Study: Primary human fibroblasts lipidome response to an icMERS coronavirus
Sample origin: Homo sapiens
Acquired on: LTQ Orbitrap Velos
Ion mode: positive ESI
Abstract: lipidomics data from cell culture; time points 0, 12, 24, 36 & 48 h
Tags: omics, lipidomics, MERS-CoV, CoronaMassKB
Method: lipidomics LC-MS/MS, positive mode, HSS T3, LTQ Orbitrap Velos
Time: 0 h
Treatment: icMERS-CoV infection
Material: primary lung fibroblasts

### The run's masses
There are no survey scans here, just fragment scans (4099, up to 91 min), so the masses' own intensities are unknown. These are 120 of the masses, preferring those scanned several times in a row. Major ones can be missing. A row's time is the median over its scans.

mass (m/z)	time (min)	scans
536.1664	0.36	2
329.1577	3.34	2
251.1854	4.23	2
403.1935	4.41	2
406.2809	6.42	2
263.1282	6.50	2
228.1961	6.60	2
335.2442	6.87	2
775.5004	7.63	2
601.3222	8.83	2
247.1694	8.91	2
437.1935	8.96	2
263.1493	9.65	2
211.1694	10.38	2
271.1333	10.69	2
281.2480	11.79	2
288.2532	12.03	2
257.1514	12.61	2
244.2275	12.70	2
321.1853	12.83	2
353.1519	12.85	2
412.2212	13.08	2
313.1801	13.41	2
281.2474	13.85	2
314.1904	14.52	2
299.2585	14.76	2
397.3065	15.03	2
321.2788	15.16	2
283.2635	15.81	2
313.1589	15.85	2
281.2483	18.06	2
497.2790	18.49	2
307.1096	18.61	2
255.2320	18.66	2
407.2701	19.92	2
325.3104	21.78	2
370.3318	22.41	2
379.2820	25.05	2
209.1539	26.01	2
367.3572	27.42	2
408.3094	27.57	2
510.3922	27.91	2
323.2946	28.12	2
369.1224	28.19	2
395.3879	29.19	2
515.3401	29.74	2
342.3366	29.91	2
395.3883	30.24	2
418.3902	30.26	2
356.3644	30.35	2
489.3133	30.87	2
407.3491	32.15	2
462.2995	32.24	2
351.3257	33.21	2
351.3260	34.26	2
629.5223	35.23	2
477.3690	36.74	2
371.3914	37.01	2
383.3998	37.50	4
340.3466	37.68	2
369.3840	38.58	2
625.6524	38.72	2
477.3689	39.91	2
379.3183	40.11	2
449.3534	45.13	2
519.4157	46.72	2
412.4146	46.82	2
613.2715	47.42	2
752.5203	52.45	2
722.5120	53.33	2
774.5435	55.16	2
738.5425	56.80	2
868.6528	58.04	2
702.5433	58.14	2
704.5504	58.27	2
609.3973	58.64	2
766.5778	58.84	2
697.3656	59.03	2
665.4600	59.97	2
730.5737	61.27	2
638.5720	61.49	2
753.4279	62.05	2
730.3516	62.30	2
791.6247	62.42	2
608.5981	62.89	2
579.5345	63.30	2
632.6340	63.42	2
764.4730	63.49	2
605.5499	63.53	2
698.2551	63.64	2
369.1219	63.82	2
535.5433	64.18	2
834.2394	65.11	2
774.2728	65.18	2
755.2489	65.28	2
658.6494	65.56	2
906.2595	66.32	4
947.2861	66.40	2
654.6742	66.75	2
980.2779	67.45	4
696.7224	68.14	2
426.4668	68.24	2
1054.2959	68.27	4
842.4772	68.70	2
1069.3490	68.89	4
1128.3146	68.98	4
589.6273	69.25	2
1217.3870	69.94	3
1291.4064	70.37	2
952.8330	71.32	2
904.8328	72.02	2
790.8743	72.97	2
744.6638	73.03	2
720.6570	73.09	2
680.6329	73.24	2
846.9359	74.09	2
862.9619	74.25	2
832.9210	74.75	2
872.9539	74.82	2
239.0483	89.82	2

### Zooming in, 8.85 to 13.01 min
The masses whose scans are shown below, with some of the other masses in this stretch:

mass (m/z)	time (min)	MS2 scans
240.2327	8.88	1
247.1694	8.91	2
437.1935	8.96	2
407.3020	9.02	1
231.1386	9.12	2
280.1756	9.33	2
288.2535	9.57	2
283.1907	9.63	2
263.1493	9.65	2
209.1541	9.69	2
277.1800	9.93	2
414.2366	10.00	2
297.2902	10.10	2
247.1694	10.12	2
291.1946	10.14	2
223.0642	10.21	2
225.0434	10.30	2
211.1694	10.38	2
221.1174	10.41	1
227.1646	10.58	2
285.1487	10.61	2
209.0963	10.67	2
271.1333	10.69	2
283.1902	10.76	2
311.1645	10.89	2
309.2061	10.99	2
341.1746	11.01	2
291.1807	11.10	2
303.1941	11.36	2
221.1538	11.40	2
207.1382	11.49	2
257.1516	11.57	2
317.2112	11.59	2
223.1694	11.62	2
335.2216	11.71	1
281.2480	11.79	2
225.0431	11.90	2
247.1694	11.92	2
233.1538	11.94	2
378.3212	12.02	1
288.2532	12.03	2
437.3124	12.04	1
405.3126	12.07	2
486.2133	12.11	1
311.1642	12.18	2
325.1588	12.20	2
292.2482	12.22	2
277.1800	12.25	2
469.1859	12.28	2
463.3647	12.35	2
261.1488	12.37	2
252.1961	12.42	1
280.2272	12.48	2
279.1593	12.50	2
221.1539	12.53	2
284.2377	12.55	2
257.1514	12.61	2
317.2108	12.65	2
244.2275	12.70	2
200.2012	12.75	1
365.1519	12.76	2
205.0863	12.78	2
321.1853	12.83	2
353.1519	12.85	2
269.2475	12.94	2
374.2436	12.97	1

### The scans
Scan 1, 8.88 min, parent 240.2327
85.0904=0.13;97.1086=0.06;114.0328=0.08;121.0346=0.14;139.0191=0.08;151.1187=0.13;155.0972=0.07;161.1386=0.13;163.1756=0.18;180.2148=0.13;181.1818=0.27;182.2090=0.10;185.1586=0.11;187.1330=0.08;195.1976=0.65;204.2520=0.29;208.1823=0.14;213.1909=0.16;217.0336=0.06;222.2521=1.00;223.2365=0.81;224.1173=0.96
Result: Best ion formula, uncertain: C15H30NO+. Much of the strong signal is not assigned to this ion.

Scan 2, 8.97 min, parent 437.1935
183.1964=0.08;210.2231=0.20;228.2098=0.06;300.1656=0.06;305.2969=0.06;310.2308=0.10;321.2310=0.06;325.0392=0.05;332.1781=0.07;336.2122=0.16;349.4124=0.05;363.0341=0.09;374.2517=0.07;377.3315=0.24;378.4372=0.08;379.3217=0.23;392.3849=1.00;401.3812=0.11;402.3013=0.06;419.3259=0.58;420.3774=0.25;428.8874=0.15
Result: Best ion formula, uncertain: C24H30NaO6+. Much of the strong signal is not assigned to this ion.

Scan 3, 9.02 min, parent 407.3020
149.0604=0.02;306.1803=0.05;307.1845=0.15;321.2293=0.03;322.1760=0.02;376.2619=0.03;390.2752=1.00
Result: Best ion formula, uncertain: C22H39N4O3+.

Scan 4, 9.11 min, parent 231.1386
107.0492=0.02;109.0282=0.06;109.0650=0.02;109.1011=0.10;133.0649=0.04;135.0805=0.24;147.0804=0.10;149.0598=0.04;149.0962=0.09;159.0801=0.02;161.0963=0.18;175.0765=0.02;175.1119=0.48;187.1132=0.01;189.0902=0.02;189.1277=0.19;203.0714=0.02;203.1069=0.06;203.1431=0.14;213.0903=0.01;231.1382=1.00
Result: Composition C15H19O2+; not identified further.

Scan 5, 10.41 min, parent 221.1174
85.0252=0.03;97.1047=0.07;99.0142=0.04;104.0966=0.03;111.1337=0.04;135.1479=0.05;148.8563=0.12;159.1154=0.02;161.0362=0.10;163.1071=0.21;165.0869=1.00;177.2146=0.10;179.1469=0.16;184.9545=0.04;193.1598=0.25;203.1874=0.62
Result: Composition C13H17O3+; not identified further. This scan alone may not settle the call. Much of the strong signal is not assigned to this ion.

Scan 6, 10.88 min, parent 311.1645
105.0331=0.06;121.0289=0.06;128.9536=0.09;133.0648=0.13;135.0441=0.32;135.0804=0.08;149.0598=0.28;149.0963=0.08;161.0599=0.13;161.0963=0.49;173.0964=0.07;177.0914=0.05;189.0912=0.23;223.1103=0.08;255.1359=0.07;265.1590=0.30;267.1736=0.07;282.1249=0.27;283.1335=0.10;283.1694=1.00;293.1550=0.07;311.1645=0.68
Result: Composition C20H23O3+; not identified further.

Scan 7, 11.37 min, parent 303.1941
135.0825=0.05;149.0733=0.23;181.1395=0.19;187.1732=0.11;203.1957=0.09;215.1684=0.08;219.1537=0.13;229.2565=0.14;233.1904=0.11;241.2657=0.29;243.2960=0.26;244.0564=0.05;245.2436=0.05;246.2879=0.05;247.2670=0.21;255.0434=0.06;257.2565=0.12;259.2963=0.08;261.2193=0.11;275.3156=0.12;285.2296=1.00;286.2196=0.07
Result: Best ion formula, uncertain: C19H27O3+. This scan alone may not settle the call. Much of the strong signal is not assigned to this ion.

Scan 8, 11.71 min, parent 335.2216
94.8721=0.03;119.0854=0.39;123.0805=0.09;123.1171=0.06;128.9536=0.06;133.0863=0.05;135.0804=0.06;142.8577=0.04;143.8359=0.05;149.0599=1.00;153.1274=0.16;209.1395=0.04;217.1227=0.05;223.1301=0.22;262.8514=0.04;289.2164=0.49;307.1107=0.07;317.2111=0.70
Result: Likely formula C20H30O4 ([M+H]+, ion C20H31O4+).

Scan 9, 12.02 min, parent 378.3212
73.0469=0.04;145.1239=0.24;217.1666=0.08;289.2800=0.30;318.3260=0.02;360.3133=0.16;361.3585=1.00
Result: Best ion formula, uncertain: C20H44NO5+. This scan alone may not settle the call. Much of the strong signal is not assigned to this ion.

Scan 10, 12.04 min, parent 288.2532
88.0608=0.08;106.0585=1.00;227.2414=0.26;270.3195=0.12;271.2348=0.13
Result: Composition C16H34NO3+; not identified further. This scan alone may not settle the call. Much of the strong signal is not assigned to this ion.

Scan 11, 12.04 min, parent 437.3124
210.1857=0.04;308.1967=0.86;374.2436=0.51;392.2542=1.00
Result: Best ion formula, uncertain: C23H41N4O4+.

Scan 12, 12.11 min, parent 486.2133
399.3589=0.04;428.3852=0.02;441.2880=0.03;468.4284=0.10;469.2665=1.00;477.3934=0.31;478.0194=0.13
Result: Best ion formula, uncertain: C26H32NO8+. This scan alone may not settle the call. Much of the strong signal is not assigned to this ion.

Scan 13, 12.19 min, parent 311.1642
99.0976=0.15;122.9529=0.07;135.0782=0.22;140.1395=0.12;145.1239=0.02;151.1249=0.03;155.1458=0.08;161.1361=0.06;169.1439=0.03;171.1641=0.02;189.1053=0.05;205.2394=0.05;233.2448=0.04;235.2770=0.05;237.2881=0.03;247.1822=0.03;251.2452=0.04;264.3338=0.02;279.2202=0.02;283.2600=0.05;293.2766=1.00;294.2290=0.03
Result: Composition C20H23O3+; not identified further. This scan alone may not settle the call. Much of the strong signal is not assigned to this ion.

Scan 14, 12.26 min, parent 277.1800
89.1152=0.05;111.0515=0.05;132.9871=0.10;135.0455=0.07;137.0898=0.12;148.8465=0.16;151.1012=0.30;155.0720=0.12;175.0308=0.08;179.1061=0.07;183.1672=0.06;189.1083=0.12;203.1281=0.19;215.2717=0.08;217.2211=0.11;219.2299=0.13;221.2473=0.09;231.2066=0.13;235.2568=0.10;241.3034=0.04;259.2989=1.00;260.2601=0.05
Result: Composition C17H25O3+; not identified further. This scan alone may not settle the call. Much of the strong signal is not assigned to this ion.

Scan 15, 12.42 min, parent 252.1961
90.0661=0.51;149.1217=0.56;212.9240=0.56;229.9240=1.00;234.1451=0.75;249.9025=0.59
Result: Best ion formula, uncertain: C15H26NO2+. This scan alone may not settle the call.

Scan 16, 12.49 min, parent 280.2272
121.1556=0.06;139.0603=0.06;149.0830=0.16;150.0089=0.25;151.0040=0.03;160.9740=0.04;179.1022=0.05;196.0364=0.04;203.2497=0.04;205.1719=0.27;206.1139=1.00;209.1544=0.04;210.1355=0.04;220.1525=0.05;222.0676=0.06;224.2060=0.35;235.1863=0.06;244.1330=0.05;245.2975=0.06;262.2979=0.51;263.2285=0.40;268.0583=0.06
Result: Best ion formula, uncertain: C17H30NO2+. Much of the strong signal is not assigned to this ion.

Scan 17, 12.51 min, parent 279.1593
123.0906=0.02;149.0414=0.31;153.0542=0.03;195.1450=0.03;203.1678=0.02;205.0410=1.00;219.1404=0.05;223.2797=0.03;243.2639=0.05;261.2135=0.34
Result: Composition C16H23O4+; not identified further. This scan alone may not settle the call. Much of the strong signal is not assigned to this ion.

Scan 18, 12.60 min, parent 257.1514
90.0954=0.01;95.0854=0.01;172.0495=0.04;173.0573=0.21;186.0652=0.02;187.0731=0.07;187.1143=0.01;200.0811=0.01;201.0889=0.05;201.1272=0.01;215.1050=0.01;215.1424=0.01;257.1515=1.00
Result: Likely formula C15H22O2 ([M+Na]+, ion C15H22NaO2+). This ion alone may not settle the call.

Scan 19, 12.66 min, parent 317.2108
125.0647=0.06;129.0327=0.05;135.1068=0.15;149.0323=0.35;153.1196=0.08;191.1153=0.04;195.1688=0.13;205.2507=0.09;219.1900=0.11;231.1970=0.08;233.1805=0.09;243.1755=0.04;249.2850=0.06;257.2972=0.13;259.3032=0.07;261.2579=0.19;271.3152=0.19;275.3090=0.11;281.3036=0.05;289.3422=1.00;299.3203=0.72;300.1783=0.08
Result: Composition C20H29O3+; not identified further. This scan alone may not settle the call. Much of the strong signal is not assigned to this ion.

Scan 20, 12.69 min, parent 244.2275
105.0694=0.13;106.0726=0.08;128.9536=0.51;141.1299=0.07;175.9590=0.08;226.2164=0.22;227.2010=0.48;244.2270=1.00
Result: Composition C14H30NO2+; not identified further.

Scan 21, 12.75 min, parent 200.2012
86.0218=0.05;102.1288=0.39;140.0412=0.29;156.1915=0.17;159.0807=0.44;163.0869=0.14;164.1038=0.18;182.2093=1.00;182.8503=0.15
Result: Best ion formula, uncertain: C12H26NO+. Much of the strong signal is not assigned to this ion.

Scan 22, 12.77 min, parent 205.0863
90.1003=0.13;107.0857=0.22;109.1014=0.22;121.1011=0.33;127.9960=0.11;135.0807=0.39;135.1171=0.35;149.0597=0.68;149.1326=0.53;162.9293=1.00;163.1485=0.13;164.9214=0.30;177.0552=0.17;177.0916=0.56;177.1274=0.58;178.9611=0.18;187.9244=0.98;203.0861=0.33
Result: Best ion formula, uncertain: C12H13O3+. The call may need more than this one scan.

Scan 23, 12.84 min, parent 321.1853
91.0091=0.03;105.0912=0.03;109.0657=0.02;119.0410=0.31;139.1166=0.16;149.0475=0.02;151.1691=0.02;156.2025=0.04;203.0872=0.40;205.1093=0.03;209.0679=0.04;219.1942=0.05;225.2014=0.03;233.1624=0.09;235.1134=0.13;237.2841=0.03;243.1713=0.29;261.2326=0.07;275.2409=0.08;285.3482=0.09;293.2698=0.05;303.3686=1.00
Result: Composition C22H25O2+; not identified further. This scan alone may not settle the call. Much of the strong signal is not assigned to this ion.

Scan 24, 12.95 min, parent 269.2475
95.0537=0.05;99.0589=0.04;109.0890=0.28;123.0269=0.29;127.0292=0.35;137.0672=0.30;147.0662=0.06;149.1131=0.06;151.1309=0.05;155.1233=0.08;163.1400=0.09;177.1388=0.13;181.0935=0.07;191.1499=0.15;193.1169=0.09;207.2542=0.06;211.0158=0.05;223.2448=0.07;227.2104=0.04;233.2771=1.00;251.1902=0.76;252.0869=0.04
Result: Composition C17H33O2+; not identified further. This scan alone may not settle the call. Much of the strong signal is not assigned to this ion.

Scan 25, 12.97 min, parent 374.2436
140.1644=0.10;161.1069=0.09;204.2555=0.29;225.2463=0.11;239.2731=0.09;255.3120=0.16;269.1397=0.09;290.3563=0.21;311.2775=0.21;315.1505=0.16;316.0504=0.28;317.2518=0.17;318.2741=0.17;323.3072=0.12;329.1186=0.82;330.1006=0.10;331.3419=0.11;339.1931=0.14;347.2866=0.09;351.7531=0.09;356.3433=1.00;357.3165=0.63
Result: Best ion formula, uncertain: C21H32N3O3+. This ion alone may not settle the call. Much of the strong signal is not assigned to this ion.

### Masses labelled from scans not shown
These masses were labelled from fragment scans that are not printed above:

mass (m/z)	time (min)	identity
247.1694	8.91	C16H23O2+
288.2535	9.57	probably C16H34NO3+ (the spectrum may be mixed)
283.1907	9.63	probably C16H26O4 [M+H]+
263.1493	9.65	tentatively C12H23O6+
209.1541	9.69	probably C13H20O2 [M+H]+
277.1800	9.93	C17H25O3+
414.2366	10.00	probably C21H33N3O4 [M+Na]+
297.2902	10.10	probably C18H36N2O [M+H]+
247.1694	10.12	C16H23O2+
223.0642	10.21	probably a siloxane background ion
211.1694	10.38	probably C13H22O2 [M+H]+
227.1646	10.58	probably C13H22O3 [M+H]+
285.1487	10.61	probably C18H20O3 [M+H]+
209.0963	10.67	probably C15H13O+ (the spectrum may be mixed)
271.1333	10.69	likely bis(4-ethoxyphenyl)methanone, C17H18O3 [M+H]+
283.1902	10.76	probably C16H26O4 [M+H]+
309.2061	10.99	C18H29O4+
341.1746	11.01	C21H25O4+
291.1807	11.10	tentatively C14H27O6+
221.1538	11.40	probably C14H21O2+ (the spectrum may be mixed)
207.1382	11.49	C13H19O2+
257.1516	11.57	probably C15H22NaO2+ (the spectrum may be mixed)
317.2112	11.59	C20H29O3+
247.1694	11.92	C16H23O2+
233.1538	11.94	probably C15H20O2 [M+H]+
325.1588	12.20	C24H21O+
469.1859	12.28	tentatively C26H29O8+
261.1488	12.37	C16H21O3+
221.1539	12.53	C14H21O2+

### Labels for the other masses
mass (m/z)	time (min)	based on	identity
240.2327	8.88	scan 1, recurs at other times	tentatively C15H30NO+ (the spectrum may be mixed) (perhaps background, or a peak's tail)
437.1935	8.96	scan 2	tentatively C24H30NaO6+ (the spectrum may be mixed)
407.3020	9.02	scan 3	tentatively C22H39N4O3+
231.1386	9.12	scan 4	C15H19O2+
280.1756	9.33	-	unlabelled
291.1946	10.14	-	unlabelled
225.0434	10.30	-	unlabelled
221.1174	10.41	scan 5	probably C13H17O3+ (the spectrum may be mixed)
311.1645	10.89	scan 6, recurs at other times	C20H23O3+ (perhaps background, or a peak's tail)
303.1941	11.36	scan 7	tentatively C19H27O3+ (the spectrum may be mixed)
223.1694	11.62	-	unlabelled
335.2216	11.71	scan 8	probably C20H30O4 [M+H]+
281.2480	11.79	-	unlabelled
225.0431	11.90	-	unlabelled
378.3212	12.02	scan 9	tentatively C20H44NO5+ (the spectrum may be mixed)
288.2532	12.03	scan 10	probably C16H34NO3+ (the spectrum may be mixed)
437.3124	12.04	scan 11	tentatively C23H41N4O4+
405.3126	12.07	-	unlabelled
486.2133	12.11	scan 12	tentatively C26H32NO8+ (the spectrum may be mixed)
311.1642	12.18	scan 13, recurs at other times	probably C20H23O3+ (the spectrum may be mixed) (perhaps background, or a peak's tail)
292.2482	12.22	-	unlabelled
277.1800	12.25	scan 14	probably C17H25O3+ (the spectrum may be mixed)
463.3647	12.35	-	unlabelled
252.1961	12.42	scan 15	tentatively C15H26NO2+
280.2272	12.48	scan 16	tentatively C17H30NO2+ (the spectrum may be mixed)
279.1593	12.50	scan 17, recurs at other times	probably C16H23O4+ (the spectrum may be mixed) (perhaps background, or a peak's tail)
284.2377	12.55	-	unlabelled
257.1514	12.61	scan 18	probably C15H22O2 [M+Na]+
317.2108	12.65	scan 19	probably C20H29O3+ (the spectrum may be mixed)
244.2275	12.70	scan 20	C14H30NO2+
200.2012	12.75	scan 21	tentatively C12H26NO+ (the spectrum may be mixed)
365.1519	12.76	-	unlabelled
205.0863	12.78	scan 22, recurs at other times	tentatively C12H13O3+ (perhaps background, or a peak's tail)
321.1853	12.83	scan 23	probably C22H25O2+ (the spectrum may be mixed)
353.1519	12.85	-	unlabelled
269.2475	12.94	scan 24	probably C17H33O2+ (the spectrum may be mixed)
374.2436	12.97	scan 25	tentatively C21H32N3O3+ (the spectrum may be mixed)